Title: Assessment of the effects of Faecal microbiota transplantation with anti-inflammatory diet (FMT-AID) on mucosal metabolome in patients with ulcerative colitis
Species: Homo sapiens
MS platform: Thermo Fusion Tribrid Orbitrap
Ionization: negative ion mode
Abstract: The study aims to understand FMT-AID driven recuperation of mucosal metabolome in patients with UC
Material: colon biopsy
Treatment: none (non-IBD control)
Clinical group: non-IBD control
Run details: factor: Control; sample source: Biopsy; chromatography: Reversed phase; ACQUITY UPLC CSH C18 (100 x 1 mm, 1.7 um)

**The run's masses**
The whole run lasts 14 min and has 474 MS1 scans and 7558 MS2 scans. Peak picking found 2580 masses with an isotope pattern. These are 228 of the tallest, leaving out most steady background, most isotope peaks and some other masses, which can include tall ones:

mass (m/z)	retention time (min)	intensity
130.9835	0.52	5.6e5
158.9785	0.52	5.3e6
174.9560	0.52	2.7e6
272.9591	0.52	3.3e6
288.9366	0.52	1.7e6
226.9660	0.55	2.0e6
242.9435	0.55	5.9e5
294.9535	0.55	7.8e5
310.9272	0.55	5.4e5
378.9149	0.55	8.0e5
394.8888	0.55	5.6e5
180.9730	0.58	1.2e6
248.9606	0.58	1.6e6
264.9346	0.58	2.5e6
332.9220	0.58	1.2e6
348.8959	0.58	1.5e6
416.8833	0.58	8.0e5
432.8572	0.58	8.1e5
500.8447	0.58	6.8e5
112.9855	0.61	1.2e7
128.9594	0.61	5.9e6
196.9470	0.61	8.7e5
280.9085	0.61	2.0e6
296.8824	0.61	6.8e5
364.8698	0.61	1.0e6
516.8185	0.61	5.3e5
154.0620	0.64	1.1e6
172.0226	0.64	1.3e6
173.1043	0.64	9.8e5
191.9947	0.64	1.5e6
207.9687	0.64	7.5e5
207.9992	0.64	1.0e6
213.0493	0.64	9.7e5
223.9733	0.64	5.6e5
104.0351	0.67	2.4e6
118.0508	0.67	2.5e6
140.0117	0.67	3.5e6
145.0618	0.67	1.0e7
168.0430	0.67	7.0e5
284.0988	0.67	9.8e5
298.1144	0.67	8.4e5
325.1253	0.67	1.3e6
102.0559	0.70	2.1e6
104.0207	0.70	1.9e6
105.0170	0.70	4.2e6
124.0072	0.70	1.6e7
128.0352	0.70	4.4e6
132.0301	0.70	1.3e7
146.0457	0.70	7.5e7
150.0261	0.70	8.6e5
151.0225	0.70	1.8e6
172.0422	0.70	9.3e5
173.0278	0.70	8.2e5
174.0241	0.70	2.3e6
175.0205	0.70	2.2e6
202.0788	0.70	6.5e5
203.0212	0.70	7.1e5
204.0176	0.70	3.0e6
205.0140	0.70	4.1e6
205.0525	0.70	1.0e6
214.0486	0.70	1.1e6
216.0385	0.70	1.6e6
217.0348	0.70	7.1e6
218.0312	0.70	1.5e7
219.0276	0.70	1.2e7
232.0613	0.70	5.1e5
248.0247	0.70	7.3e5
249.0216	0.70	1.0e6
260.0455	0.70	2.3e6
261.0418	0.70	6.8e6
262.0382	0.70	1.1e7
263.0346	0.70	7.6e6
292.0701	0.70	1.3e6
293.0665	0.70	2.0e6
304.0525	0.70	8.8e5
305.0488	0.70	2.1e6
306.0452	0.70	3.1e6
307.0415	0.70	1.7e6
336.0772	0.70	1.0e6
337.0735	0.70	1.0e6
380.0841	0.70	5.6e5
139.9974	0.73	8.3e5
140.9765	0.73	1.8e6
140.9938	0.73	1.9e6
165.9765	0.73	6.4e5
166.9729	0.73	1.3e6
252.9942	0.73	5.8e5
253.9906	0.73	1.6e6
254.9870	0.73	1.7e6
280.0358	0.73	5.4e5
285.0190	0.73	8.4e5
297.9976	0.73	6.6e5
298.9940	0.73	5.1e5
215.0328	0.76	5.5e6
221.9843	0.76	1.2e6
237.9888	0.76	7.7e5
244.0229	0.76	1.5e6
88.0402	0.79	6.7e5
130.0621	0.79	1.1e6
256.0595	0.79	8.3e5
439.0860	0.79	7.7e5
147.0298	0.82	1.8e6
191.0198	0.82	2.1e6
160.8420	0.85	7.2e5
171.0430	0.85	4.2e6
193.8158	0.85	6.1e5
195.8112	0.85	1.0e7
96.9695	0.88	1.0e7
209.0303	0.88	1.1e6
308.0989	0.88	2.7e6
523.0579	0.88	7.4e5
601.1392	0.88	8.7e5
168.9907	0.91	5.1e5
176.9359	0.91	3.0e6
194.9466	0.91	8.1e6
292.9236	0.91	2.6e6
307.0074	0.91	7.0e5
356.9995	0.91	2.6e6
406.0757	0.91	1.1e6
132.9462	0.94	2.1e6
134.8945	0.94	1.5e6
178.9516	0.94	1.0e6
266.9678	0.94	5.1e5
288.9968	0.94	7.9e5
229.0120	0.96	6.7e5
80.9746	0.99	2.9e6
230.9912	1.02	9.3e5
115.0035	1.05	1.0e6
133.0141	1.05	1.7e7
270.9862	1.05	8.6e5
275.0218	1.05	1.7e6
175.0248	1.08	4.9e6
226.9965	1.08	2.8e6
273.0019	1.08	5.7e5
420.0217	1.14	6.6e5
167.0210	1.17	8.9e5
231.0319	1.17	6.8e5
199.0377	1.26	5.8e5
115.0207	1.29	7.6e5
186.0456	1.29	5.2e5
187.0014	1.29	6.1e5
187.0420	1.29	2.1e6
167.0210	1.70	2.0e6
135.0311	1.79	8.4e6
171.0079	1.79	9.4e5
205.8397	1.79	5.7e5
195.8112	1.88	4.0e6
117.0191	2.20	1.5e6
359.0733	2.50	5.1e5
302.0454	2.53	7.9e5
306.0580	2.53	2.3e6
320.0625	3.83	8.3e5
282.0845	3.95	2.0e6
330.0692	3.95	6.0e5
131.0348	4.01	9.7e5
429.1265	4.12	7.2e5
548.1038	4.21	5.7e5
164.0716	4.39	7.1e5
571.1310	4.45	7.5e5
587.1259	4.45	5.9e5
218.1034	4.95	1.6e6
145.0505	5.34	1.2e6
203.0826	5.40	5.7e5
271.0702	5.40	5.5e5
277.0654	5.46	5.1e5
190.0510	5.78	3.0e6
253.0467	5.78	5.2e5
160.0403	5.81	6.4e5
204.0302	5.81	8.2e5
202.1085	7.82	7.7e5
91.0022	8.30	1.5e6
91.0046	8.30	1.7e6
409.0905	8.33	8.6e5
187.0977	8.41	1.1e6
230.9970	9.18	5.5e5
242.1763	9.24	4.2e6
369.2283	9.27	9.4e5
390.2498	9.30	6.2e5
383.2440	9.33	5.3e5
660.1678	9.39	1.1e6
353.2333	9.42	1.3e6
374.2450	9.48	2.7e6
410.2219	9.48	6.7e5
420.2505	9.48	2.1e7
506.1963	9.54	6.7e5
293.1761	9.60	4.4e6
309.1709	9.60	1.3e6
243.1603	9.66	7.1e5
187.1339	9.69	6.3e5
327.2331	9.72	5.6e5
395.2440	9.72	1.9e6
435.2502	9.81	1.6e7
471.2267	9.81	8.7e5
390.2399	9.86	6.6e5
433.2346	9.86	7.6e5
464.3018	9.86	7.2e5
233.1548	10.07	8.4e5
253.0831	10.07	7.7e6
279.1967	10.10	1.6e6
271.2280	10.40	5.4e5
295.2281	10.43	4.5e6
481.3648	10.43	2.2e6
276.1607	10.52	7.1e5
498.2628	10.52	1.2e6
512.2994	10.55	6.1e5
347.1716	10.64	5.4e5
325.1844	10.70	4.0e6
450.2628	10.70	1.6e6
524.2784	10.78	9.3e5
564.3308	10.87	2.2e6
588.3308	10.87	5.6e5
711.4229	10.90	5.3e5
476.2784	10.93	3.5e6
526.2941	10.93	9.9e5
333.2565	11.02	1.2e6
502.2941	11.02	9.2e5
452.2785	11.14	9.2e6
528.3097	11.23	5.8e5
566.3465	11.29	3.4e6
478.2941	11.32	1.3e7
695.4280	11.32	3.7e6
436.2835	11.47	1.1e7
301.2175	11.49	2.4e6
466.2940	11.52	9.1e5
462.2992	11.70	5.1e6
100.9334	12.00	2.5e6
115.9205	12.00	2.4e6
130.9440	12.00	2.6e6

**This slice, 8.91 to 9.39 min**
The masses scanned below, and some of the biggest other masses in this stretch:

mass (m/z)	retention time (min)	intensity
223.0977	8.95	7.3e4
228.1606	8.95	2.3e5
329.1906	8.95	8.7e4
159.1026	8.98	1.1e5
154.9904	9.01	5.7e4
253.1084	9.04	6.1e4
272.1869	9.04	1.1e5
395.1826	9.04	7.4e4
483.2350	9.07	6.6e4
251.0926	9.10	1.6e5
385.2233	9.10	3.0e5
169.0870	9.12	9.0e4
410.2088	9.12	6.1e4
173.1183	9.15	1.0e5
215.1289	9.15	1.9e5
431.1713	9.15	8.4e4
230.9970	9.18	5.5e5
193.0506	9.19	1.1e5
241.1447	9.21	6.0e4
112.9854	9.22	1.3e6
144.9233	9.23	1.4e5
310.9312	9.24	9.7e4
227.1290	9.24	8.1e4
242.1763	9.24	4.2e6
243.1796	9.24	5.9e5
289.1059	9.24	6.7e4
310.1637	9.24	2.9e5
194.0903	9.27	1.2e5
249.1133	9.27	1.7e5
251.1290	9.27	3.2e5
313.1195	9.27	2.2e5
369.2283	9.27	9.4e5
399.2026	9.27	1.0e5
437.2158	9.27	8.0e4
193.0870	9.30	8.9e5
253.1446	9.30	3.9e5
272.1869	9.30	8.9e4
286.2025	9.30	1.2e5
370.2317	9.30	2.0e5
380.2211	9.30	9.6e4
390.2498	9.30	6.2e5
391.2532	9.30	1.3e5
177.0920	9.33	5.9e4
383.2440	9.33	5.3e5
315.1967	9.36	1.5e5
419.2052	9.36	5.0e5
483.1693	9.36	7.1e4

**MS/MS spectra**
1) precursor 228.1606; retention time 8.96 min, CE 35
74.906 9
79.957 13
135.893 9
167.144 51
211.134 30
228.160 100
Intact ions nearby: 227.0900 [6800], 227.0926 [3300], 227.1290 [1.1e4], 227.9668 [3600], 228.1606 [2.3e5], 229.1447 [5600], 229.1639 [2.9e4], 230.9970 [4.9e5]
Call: Ion formula C12H22NO3-; adduct and structure open. Estimated probability 0.98.
Annotated peaks:
m/z 167.144 C11H19O- (CH3NO2 lost)
m/z 211.134 C12H19O3- (NH3 lost)
m/z 228.160 C12H22NO3- precursor

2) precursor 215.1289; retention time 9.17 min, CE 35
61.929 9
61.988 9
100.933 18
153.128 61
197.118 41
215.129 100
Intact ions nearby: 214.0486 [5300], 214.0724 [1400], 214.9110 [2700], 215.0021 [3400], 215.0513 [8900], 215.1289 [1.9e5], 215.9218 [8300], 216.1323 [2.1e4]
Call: Ion formula C11H19O4-; adduct and structure open. Estimated probability 1.00. Likely class: Fatty Acyls.
Annotated peaks:
m/z 153.128 C10H17O- (CH2O3 lost)
m/z 197.118 C11H17O3- (H2O lost)
m/z 215.129 C11H19O4- precursor

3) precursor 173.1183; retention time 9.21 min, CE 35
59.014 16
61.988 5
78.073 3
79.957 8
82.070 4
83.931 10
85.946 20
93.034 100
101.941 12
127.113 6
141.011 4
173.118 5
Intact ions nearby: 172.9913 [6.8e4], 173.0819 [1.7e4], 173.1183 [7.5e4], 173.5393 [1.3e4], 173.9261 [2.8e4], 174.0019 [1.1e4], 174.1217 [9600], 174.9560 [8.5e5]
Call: Ion formula C9H17O3-; adduct and structure open. Estimated probability 0.99.
Annotated peaks:
m/z 59.014 C2H3O2-
m/z 93.034 C6H5O-
m/z 127.113 C8H15O- (CH2O2 lost)
m/z 173.118 C9H17O3- precursor

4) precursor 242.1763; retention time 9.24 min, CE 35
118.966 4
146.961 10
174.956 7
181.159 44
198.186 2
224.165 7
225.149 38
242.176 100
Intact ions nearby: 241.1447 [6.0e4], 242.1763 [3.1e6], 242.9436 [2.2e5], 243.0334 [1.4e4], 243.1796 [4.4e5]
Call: Ion formula C13H24NO3-; adduct and structure open. Estimated probability 1.00. Likely class: Fatty Acyls.
Annotated peaks:
m/z 181.159 C12H21O- (CH3NO2 lost)
m/z 198.186 C12H24NO- (CO2 lost)
m/z 224.165 C13H22NO2- (H2O lost)
m/z 225.149 C13H21O3- (NH3 lost)
m/z 242.176 C13H24NO3- precursor

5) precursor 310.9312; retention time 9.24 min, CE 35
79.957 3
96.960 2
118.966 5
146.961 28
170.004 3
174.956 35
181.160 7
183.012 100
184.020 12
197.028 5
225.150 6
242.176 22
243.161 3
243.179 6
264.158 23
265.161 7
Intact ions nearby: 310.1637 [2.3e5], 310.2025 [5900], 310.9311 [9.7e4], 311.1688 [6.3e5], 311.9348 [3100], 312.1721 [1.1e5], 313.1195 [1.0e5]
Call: Reads as inorganic or metal-containing ion. This scan alone may not settle the call. Estimated probability 0.78. The spectrum may be mixed.

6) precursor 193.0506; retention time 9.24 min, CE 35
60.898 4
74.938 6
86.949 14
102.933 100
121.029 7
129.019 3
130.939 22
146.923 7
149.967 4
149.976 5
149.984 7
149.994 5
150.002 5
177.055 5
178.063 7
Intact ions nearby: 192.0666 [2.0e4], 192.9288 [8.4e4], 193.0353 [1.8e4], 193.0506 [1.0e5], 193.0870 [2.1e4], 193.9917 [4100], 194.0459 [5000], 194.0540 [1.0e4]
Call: Ion formula C10H9O4-; adduct and structure open. Possibly formed in the source. The spectrum may be mixed.

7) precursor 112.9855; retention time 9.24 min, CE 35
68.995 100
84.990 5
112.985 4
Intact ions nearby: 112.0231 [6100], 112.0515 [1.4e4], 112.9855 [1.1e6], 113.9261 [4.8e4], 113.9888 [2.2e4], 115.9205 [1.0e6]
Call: [M-H]- of C2HF3O2, probably Trifluoroacetic acid, O=C(O)C(F)(F)F. Estimated probability 0.81.
Annotated peaks:
m/z 68.995 CF3- (CO2 lost)
m/z 84.990 CF3O- (CO lost)
m/z 112.985 C2F3O2- precursor
Candidates for C2HF3O2 [M-H]-, with the chance of each:
Trifluoroacetic acid, O=C(O)C(F)(F)F: 81%
other: 19%

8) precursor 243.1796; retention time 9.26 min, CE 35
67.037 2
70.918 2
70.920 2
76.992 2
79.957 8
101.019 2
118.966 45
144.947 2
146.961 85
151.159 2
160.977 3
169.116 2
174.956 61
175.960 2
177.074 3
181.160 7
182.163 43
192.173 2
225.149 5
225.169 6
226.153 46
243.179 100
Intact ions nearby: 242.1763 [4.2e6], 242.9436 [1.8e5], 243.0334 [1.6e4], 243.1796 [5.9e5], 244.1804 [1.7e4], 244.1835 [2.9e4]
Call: Ion formula C13H24NO3-; adduct and structure open. What was isolated is the M+1 isotope of that ion.

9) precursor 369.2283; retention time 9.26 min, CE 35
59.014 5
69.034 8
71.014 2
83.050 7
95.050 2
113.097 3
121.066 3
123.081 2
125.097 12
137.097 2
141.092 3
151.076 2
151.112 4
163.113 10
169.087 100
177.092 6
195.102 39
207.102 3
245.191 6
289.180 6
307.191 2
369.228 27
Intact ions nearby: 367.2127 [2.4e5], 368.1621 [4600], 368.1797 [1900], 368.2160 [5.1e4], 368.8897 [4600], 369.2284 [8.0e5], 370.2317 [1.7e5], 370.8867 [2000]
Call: Neutral formula C20H34O6 ([M-H]-); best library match TXB2, SMILES C1(CC=CCCCC(=O)O)C(O)CC(O)OC1C=CC(O)CCCCC. (Lipids and lipid-like molecules / Fatty Acyls).
Annotated peaks:
m/z 59.014 C2H3O2- acetate or sugar cross-ring ion
m/z 69.034 C4H5O-
m/z 125.097 C8H13O-
m/z 141.092 C8H13O2-
m/z 151.076 C9H11O2-
m/z 151.112 C10H15O-
m/z 169.087 C9H13O3-
m/z 177.092 C11H13O2-
m/z 195.102 C11H15O3-
m/z 289.180 C18H25O3-
m/z 307.191 C18H27O4- (C2H6O2 lost)
m/z 369.228 C20H33O6- precursor

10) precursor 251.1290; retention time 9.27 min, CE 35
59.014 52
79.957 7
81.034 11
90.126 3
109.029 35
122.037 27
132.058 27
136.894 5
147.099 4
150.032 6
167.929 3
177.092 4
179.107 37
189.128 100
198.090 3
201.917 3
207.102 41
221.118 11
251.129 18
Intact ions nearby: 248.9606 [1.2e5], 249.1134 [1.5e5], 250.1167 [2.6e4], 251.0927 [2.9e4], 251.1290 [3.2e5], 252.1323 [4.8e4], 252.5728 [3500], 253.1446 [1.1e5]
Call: Ion formula C14H19O4-; adduct and structure open. Estimated probability 1.00.
Annotated peaks:
m/z 59.014 C2H3O2-
m/z 81.034 C5H5O-
m/z 109.029 C6H5O2-
m/z 122.037 C7H6O2-•
m/z 132.058 C9H8O-•
m/z 177.092 C11H13O2- (C3H6O2 lost)
m/z 179.107 C11H15O2- (C3H4O2 lost)
m/z 189.128 C13H17O- (CH2O3 lost)
m/z 207.102 C12H15O3- (C2H4O lost)
m/z 221.118 C13H17O3- (CH2O lost)
m/z 251.129 C14H19O4- precursor

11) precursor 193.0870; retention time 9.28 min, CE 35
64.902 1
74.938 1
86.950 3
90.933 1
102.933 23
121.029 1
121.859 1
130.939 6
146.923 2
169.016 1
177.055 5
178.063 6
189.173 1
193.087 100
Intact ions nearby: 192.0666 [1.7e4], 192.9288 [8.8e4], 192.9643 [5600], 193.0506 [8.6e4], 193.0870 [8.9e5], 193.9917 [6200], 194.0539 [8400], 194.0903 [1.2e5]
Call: Tentative composition C11H13O3-.

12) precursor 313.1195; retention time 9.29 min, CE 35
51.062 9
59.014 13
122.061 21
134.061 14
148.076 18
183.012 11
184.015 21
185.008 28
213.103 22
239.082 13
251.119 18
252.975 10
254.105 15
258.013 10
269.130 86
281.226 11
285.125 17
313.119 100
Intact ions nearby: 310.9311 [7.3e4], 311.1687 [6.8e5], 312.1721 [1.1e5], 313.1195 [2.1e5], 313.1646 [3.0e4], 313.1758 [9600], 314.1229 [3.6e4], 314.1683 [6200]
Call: Tentative composition C17H17N2O4-. Estimated probability 0.88.
Annotated peaks:
m/z 59.014 C2H3O2-
m/z 122.061 C7H8NO-
m/z 134.061 C8H8NO-
m/z 148.076 C9H10NO-
m/z 213.103 C13H13N2O-
m/z 239.082 C14H11N2O2- (C3H6O2 lost)
m/z 254.105 C15H14N2O2-•
m/z 269.130 C16H17N2O2- (CO2 lost)
m/z 313.119 C17H17N2O4- precursor

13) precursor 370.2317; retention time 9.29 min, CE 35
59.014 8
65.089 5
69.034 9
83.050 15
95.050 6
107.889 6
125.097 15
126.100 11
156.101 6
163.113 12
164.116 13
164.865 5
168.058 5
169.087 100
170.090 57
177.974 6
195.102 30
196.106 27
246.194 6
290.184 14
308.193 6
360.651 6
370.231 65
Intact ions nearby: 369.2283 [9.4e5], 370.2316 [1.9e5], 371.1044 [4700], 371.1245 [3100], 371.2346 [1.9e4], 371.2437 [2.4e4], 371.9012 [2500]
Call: [M-H]- of C20H34O6; a weak lead is 6-keto-PGF1a, CCCCCC(O)C=CC1C(O)CC(O)C1CC(=O)CCCCC(=O)O or something close to it. Estimated probability 0.53. Likely class: Fatty Acyls. What was isolated is the M+1 isotope of that ion.

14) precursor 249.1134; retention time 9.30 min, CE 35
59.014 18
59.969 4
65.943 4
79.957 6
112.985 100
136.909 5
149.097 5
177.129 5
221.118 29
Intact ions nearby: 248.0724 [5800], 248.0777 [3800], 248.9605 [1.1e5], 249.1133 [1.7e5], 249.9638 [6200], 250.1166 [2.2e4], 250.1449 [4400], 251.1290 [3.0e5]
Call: Ion formula C14H17O4-; adduct and structure open. Much of the strong signal is not assigned to this ion.

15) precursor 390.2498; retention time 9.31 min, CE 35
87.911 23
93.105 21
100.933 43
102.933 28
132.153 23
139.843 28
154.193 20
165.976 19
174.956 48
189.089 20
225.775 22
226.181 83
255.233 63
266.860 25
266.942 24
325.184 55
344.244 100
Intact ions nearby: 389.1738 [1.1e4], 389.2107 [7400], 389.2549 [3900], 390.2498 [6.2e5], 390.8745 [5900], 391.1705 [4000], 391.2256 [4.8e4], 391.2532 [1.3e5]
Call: Tentative composition C19H36NO7-. Much of the strong signal is not assigned to this ion.

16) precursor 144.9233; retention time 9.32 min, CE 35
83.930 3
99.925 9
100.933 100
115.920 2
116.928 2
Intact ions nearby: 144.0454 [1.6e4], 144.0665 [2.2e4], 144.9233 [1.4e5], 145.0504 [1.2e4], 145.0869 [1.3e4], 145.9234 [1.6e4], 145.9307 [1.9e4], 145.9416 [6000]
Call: Reads as inorganic or metal-containing ion. Estimated probability 0.80.

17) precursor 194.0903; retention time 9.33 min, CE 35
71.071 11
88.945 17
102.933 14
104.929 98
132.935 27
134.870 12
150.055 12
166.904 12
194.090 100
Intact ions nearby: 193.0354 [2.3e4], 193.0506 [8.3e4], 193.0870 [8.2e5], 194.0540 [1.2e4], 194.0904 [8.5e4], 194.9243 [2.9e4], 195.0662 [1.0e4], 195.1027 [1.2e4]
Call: Tentative composition C11H13O3-. What was isolated is the M+1 isotope of that ion.

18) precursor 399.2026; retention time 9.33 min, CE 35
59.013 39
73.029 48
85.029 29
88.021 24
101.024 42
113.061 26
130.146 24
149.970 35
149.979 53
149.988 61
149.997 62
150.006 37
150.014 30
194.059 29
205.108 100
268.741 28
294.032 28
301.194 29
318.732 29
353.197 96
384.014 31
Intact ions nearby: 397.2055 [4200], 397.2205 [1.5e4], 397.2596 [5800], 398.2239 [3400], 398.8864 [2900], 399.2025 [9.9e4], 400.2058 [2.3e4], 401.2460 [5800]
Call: Tentative composition C20H31O8-.

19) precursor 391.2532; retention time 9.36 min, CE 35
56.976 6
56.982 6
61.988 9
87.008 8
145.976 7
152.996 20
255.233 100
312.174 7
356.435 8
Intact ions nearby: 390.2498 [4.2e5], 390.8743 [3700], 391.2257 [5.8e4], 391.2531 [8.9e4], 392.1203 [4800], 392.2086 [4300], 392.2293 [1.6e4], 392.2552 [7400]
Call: Tentative composition C19H36NO7-. What was isolated is the M+1 isotope of that ion. Estimated probability 0.86.

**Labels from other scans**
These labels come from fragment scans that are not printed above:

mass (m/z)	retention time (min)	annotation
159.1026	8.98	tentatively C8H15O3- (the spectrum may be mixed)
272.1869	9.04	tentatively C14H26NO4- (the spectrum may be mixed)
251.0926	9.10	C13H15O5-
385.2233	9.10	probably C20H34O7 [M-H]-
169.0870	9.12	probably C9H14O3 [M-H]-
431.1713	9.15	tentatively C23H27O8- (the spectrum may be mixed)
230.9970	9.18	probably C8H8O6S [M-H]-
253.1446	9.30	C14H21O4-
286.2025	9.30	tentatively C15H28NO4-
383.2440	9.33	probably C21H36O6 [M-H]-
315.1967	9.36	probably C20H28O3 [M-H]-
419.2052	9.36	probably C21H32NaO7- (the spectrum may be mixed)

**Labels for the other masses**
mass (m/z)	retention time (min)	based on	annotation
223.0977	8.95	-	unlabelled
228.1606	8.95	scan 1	C12H22NO3-
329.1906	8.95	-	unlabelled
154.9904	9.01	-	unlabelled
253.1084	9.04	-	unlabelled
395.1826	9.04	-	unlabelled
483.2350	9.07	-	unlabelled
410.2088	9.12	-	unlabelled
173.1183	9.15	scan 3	C9H17O3-
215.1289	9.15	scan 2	C11H19O4-
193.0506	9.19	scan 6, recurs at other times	probably C10H9O4- (the spectrum may be mixed) (perhaps background, or a peak's tail)
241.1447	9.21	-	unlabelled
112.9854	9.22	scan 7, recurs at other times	likely Trifluoroacetic acid, C2HF3O2 [M-H]-, usually a lab contaminant (perhaps background, or a peak's tail)
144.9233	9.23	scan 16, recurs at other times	probably an inorganic or metal-containing ion (perhaps background, or a peak's tail)
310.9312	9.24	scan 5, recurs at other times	probably an inorganic or metal-containing ion (perhaps background, or a peak's tail)
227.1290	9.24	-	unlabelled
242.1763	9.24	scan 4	C13H24NO3-
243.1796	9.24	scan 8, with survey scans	probably an isotope peak of 242.1763
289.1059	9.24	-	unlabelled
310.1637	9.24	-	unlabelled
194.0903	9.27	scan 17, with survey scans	probably an isotope peak of 193.0870
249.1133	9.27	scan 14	probably C14H17O4- (the spectrum may be mixed)
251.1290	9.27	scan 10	C14H19O4-
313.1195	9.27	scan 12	tentatively C17H17N2O4-
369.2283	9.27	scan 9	putatively TXB2, C20H34O6 [M-H]-
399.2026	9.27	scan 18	tentatively C20H31O8-
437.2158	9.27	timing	probably [M-H+HCOONa]- of the molecule that gives 369.2283 (putatively TXB2)
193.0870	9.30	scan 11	tentatively C11H13O3-
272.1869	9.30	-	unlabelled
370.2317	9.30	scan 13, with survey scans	probably an isotope peak of 369.2283
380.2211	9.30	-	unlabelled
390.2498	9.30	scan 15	tentatively C19H36NO7- (the spectrum may be mixed)
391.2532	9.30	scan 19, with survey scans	probably an isotope peak of 390.2498
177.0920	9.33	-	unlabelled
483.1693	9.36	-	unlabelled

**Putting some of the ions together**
- At 9.27 min, 2 masses probably come from one molecule, putatively TXB2 (C20H34O6): 369.2283 [M-H]- and 437.2158 [M-H+HCOONa]-.